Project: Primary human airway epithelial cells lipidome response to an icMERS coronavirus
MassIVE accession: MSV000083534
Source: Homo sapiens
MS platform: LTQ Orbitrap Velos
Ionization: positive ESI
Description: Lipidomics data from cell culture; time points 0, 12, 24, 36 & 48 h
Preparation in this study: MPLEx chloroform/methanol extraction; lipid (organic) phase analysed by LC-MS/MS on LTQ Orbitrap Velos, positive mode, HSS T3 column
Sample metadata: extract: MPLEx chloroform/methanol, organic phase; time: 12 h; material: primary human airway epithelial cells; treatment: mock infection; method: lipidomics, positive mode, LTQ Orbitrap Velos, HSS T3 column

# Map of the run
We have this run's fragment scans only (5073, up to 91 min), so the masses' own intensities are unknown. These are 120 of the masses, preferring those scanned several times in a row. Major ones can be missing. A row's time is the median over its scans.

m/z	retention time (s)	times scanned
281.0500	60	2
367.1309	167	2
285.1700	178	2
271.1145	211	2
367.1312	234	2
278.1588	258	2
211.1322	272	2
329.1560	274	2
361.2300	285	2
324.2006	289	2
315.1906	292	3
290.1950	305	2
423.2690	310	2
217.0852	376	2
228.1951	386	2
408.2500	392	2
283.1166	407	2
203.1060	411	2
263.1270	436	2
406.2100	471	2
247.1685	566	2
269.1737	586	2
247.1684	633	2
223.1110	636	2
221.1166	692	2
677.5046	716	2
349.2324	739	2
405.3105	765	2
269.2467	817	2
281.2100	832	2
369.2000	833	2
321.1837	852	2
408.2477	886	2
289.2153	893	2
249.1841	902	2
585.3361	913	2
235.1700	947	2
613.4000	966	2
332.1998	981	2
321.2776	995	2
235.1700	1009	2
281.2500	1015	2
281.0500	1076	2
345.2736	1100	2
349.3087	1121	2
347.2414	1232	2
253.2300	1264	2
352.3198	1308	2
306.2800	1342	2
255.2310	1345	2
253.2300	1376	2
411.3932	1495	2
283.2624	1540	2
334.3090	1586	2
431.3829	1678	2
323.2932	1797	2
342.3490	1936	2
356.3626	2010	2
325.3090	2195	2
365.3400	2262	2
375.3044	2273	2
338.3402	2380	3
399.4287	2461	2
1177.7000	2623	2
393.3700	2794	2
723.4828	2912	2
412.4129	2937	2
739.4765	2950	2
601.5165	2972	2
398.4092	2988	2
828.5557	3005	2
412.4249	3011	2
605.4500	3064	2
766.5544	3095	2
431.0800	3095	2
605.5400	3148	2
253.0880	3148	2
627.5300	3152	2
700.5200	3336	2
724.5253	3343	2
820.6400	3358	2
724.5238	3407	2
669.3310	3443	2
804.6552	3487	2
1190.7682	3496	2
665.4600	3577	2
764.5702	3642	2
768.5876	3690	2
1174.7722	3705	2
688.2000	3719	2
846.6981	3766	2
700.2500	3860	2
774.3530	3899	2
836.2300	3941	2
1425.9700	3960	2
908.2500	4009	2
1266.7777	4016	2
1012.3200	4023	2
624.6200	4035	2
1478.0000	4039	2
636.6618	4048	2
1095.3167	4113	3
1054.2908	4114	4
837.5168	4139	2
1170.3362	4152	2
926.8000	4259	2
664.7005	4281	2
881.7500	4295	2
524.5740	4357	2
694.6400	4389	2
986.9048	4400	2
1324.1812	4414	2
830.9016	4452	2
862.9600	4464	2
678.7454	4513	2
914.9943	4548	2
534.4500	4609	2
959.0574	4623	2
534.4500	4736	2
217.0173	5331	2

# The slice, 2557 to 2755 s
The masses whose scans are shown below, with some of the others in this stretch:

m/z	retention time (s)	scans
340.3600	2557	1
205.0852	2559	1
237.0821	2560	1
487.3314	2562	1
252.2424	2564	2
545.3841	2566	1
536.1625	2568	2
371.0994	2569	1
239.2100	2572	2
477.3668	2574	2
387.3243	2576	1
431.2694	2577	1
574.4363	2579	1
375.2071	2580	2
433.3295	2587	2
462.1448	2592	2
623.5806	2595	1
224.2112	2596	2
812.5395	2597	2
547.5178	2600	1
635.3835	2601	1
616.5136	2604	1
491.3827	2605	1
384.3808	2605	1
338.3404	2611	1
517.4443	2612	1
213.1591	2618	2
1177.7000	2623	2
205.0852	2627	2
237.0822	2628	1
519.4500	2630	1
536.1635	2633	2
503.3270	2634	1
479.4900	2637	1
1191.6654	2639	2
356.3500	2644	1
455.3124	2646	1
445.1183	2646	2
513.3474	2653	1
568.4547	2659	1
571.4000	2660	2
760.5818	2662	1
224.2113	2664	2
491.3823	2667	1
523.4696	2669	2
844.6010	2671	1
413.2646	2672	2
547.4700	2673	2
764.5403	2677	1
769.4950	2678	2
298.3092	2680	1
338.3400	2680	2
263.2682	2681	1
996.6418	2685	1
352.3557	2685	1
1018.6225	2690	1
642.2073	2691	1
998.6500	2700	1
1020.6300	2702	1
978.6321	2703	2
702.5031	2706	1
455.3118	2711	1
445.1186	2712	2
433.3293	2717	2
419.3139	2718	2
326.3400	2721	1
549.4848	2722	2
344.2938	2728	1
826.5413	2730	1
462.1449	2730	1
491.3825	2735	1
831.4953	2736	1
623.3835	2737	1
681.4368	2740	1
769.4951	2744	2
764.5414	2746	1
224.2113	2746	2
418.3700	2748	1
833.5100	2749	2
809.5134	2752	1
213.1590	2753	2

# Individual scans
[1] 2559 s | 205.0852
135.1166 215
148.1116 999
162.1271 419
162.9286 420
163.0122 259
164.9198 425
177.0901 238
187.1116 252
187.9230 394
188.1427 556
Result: Best ion formula, uncertain: C12H13O3+. This spectrum alone may not be enough to confirm it.

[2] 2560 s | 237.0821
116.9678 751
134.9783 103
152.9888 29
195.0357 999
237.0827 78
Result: Reads as inorganic or metal-containing ion. Estimated probability 0.93.

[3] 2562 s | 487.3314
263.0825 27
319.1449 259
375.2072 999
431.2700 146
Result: Likely formula C30H47O3P ([M+H]+, ion C30H48O3P+). Estimated probability 0.98. Class: Benzene and substituted derivatives.
Chance of each structure for C30H47O3P [M+H]+:
CCP(=O)(Oc1ccc(C(C)(C)C)cc1C(C)(C)C)Oc1ccc(C(C)(C)C)cc1C(C)(C)C (in silico) (0.08)
bis(2,4-ditert-butyl-6-methylphenyl) hydrogen phosphite, Cc1cc(C(C)(C)C)cc(C(C)(C)C)c1OP(O)Oc1c(C)cc(C(C)(C)C)cc1C(C)(C)C (0.06)
bis(2,4-ditert-butylphenyl) ethyl phosphite, CCOP(Oc1ccc(C(C)(C)C)cc1C(C)(C)C)Oc1ccc(C(C)(C)C)cc1C(C)(C)C (0.04)
bis(2,6-ditert-butyl-4-methylphenyl) hydrogen phosphite, Cc1cc(C(C)(C)C)c(OP(O)Oc2c(C(C)(C)C)cc(C)cc2C(C)(C)C)c(C(C)(C)C)c1 (0.04)
none of these (0.78)
Peak formulas, by exact mass:
431.2700 = C26H40O3P+
375.2072 = C22H32O3P+
319.1449 = C18H24O3P+

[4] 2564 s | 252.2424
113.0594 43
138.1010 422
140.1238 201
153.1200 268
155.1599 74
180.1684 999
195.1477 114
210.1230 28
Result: The ion is C15H30N3+. A better scan would help confirm this. Some main peaks are unassigned, so the spectrum may be mixed.

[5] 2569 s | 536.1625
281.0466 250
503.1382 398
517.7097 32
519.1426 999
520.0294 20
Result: Reads as siloxane background ion. A better scan would help confirm this. Estimated probability 0.93.

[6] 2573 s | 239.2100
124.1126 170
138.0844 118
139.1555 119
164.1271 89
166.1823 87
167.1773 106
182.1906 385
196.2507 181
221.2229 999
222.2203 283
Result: The ion is C14H27N2O+. A better scan would help confirm this. Some main peaks are unassigned, so the spectrum may be mixed.

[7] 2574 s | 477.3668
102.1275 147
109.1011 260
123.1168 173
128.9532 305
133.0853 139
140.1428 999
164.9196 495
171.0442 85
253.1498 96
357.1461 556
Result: Best ion formula, uncertain: C28H49N2O4+. A better scan would help confirm this. Estimated probability 0.79.
Chance of each structure for C28H48N2O4 [M+H]+:
CCN(CC(O)COc1ccc(OCC(O)CN(CC)C2CCCCC2)cc1)C1CCCCC1 (0.10)
none of these (0.90)
Peak formulas, by exact mass:
171.0442 = C11H7O2+
140.1428 = C9H18N+
123.1168 = C9H15+
109.1011 = C8H13+
102.1275 = C6H16N+

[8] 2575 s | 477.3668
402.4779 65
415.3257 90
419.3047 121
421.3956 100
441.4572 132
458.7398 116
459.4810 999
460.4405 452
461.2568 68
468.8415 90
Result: Best ion formula, uncertain: C28H49N2O4+. A better scan would help confirm this. Some main peaks are unassigned, so the spectrum may be mixed.

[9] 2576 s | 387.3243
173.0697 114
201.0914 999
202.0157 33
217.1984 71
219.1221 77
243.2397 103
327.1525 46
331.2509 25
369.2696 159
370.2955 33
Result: Tentative formulas, best first: C26H43O2+, score 0.36.

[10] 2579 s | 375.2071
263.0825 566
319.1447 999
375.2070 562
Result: Best ion formula, uncertain: C22H32O3P+. Estimated probability 0.64.
Chance of each structure for C22H31O3P [M+H]+:
bis(2-tert-butyl-4-methylphenyl) hydrogen phosphite, Cc1ccc(OP(O)Oc2ccc(C)cc2C(C)(C)C)c(C(C)(C)C)c1 (0.07)
bis(4-tert-butyl-2-methylphenyl) hydrogen phosphite, Cc1cc(C(C)(C)C)ccc1OP(O)Oc1ccc(C(C)(C)C)cc1C (0.05)
none of these (0.88)
Peak formulas, by exact mass:
375.2070 = C22H32O3P+ (precursor)
319.1447 = C18H24O3P+
263.0825 = C14H16O3P+

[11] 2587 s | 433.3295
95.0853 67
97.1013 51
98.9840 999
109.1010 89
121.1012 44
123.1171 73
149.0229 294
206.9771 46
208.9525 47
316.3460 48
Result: By mass alone: 123.1171 C9H15+, 109.1010 C8H13+, 97.1013 C7H13+, 95.0853 C7H11+.

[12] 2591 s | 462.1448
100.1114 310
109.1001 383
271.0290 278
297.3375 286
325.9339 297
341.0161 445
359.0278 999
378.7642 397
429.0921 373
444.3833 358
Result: By mass alone: 109.1001 C8H13+, 100.1114 C6H14N+.

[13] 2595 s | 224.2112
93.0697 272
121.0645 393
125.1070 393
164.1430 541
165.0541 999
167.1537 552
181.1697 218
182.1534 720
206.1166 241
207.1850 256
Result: Best ion formula, uncertain: C13H26N3+. This spectrum alone may not be enough to confirm it. Estimated probability 0.79.
Peak formulas, by exact mass:
207.1850 = C13H23N2+
181.1697 = C11H21N2+
167.1537 = C10H19N2+
164.1430 = C11H18N+
125.1070 = C7H13N2+
93.0697 = C7H9+

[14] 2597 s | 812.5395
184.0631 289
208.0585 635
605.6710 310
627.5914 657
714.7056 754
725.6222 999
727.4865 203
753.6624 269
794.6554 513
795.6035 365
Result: Best ion formula, uncertain: C44H79NO10P+. Some main peaks are unassigned, so the spectrum may be mixed.

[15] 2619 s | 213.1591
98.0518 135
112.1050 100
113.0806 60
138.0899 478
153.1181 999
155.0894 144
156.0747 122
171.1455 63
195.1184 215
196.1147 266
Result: The ion is C11H21N2O2+. A better scan would help confirm this. Some main peaks are unassigned, so the spectrum may be mixed.

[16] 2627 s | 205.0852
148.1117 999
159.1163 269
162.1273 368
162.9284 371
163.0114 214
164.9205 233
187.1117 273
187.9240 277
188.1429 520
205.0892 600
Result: Best ion formula, uncertain: C12H13O3+. This spectrum alone may not be enough to confirm it.

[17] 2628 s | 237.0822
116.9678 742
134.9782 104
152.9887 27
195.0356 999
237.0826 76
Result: Reads as inorganic or metal-containing ion. Estimated probability 0.93.

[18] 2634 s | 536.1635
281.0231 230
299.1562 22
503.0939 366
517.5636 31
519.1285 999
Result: Reads as siloxane background ion. A better scan would help confirm this. Estimated probability 0.93.

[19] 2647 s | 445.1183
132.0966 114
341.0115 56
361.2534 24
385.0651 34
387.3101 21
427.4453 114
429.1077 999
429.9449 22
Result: Reads as siloxane background ion. A better scan would help confirm this. Estimated probability 0.93.

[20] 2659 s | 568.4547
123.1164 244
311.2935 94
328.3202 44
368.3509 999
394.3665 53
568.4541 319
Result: Best ion formula, uncertain: C33H62NO6+. Estimated probability 0.85.
Peak formulas, by exact mass:
568.4541 = C33H62NO6+ (precursor)
394.3665 = C25H48NO2+
368.3509 = C23H46NO2+
328.3202 = C20H42NO2+
311.2935 = C20H39O2+
123.1164 = C9H15+

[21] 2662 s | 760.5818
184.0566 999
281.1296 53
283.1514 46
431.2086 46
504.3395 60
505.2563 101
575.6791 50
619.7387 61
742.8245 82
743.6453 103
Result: Best ion formula, uncertain: C42H83NO8P+.

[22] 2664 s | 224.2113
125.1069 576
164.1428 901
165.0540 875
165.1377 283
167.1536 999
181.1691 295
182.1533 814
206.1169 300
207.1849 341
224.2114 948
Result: Best ion formula, uncertain: C13H26N3+. This spectrum alone may not be enough to confirm it. Estimated probability 0.79.
Peak formulas, by exact mass:
224.2114 = C13H26N3+ (precursor)
207.1849 = C13H23N2+
181.1691 = C11H21N2+
167.1536 = C10H19N2+
165.1377 = C10H17N2+
164.1428 = C11H18N+
125.1069 = C7H13N2+

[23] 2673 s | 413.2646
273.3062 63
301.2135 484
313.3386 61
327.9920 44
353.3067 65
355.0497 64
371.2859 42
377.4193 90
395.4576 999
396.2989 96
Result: The ion is C24H38NaO4+. A better scan would help confirm this.

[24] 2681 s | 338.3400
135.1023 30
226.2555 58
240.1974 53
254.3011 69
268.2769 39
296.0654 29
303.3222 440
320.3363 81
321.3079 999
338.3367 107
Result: The ion is C22H44NO+. A better scan would help confirm this. Some main peaks are unassigned, so the spectrum may be mixed.

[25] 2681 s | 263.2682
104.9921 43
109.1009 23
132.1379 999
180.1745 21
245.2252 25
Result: Best ion formula, uncertain: C14H35N2O2+. Estimated probability 0.74.
Peak formulas, by exact mass:
132.1379 = C7H18NO+

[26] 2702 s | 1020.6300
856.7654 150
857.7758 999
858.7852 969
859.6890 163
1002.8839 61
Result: Best ion formula, uncertain: C50H93NNaO18+. What was isolated is the M+2 isotope of that ion.

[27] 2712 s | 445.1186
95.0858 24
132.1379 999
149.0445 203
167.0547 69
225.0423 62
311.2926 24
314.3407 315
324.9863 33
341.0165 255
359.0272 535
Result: Reads as siloxane background ion. Estimated probability 0.95.

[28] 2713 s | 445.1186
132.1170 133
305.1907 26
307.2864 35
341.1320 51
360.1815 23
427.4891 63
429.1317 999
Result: Reads as siloxane background ion. A better scan would help confirm this. Estimated probability 0.93.

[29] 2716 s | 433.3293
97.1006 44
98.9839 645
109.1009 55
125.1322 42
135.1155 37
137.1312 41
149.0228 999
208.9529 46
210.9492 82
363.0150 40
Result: Best ion formula, uncertain: C27H45O4+. Estimated probability 0.58.
Chance of each structure for C27H44O4 [M+H]+:
2-O-decyl 1-O-nonyl benzene-1,2-dicarboxylate, CCCCCCCCCCOC(=O)c1ccccc1C(=O)OCCCCCCCCC (0.16)
none of these (0.84)
Peak formulas, by exact mass:
149.0228 = C8H5O3+
137.1312 = C10H17+
125.1322 = C9H17+
109.1009 = C8H13+
97.1006 = C7H13+

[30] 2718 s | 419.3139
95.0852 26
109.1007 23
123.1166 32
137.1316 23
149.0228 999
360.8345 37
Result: Likely formula C26H42O4 ([M+H]+, ion C26H43O4+). Estimated probability 0.88. Class: Benzene and substituted derivatives.
Peak formulas, by exact mass:
149.0228 = C8H5O3+

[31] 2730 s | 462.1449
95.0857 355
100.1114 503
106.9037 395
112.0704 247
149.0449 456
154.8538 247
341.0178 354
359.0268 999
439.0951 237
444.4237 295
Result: By mass alone: 100.1114 C6H14N+, 95.0857 C7H11+.

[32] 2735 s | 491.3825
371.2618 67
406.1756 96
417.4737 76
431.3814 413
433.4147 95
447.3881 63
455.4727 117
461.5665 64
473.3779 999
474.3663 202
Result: Best ion formula, uncertain: C29H51N2O4+.

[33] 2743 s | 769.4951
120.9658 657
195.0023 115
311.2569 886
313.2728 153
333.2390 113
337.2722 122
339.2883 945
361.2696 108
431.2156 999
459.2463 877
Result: Best ion formula, uncertain: C40H75NaO10P+. Estimated probability 0.69. Class: Glycerophospholipids.
Peak formulas, by exact mass:
459.2463 = C21H41NaO7P+
431.2156 = C19H37NaO7P+
361.2696 = C21H38NaO3+
339.2883 = C21H39O3+
337.2722 = C21H37O3+
333.2390 = C19H34NaO3+
313.2728 = C19H37O3+
311.2569 = C19H35O3+
195.0023 = C3H9NaO6P+

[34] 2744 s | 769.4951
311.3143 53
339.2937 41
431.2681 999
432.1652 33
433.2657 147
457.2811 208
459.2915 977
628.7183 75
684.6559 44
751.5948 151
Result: Best ion formula, uncertain: C40H75NaO10P+. This ion alone may not settle the call.

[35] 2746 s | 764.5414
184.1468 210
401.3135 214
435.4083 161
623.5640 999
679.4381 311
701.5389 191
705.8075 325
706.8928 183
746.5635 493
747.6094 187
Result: Best ion formula, uncertain: C40H79NO10P+. A better scan would help confirm this.

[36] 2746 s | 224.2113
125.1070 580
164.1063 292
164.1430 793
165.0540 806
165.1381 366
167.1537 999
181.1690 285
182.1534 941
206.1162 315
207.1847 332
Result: Best ion formula, uncertain: C13H26N3+. This spectrum alone may not be enough to confirm it. Estimated probability 0.79.
Peak formulas, by exact mass:
207.1847 = C13H23N2+
181.1690 = C11H21N2+
167.1537 = C10H19N2+
165.1381 = C10H17N2+
164.1430 = C11H18N+
125.1070 = C7H13N2+

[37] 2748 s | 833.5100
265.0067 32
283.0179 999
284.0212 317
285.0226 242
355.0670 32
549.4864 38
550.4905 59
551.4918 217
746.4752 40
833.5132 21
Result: Best ion formula, uncertain: C41H79NaO13P+. Estimated probability 0.54. Class: Glycerophospholipids.
Peak formulas, by exact mass:
833.5132 = C41H79NaO13P+ (precursor)
283.0179 = C6H13NaO9P+

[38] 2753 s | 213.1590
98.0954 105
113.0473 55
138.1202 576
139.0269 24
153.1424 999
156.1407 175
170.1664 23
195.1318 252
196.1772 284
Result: Best ion formula, uncertain: C11H21N2O2+. Some main peaks are unassigned, so the spectrum may be mixed.

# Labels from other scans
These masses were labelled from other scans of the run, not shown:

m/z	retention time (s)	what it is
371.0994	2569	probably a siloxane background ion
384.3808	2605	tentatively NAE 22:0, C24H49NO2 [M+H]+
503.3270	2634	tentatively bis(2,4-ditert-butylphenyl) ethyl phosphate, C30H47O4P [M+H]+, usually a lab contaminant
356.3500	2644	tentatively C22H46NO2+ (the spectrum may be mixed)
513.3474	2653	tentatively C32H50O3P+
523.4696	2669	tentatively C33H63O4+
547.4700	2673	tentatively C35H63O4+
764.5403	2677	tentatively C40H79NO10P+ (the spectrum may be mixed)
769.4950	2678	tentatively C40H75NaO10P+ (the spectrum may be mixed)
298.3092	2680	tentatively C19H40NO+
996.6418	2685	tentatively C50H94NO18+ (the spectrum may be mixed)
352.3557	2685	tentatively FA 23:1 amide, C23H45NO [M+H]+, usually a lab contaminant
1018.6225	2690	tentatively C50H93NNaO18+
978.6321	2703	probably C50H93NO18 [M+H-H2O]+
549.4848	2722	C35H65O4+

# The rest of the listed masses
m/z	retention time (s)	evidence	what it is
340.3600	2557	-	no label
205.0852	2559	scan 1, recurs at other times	tentatively C12H13O3+ (perhaps background, or a peak's tail)
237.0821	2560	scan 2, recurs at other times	probably an inorganic or metal-containing ion (perhaps background, or a peak's tail)
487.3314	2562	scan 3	probably C30H47O3P [M+H]+
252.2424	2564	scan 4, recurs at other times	probably C15H30N3+ (the spectrum may be mixed) (perhaps background, or a peak's tail)
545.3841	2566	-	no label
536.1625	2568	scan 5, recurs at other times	probably a siloxane background ion (perhaps background, or a peak's tail)
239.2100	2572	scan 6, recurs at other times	probably C14H27N2O+ (the spectrum may be mixed) (perhaps background, or a peak's tail)
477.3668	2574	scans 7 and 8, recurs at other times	tentatively C28H49N2O4+ (perhaps background, or a peak's tail)
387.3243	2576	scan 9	no label
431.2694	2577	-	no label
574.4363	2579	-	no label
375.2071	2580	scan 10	tentatively C22H32O3P+
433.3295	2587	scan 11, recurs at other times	no label (perhaps background, or a peak's tail)
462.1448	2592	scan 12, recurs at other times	no label (perhaps background, or a peak's tail)
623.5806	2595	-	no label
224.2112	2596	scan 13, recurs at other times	tentatively C13H26N3+ (perhaps background, or a peak's tail)
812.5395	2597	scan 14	tentatively C44H79NO10P+ (the spectrum may be mixed)
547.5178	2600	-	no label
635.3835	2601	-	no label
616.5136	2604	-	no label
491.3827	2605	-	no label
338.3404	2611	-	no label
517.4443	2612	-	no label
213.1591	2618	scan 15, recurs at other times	probably C11H21N2O2+ (the spectrum may be mixed) (perhaps background, or a peak's tail)
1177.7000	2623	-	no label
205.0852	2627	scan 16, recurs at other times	tentatively C12H13O3+ (perhaps background, or a peak's tail)
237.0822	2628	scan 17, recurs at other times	probably an inorganic or metal-containing ion (perhaps background, or a peak's tail)
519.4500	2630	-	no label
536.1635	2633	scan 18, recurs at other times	probably a siloxane background ion (perhaps background, or a peak's tail)
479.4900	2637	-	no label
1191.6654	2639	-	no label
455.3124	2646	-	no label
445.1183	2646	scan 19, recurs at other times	probably a siloxane background ion (perhaps background, or a peak's tail)
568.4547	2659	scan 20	tentatively C33H62NO6+
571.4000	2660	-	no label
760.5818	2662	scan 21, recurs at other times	tentatively C42H83NO8P+ (perhaps background, or a peak's tail)
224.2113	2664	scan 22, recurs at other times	tentatively C13H26N3+ (perhaps background, or a peak's tail)
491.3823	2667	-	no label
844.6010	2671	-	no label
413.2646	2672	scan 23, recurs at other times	probably C24H38NaO4+ (perhaps background, or a peak's tail)
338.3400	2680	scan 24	probably C22H44NO+ (the spectrum may be mixed)
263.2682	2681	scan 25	tentatively C14H35N2O2+
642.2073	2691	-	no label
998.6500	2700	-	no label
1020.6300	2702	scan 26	perhaps an isotope peak of C50H93NNaO18+
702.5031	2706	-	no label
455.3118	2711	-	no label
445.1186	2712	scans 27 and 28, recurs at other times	probably a siloxane background ion (perhaps background, or a peak's tail)
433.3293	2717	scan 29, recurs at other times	tentatively C27H45O4+ (perhaps background, or a peak's tail)
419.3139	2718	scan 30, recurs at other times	probably C26H42O4 [M+H]+ (perhaps background, or a peak's tail)
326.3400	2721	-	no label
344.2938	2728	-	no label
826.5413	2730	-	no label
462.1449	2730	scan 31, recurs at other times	no label (perhaps background, or a peak's tail)
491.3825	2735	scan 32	tentatively C29H51N2O4+
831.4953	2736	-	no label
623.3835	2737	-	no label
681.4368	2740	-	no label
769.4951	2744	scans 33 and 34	tentatively C40H75NaO10P+
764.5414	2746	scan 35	tentatively C40H79NO10P+
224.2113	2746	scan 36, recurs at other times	tentatively C13H26N3+ (perhaps background, or a peak's tail)
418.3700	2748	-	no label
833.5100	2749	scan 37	tentatively C41H79NaO13P+
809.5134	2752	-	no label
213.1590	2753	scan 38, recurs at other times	tentatively C11H21N2O2+ (the spectrum may be mixed) (perhaps background, or a peak's tail)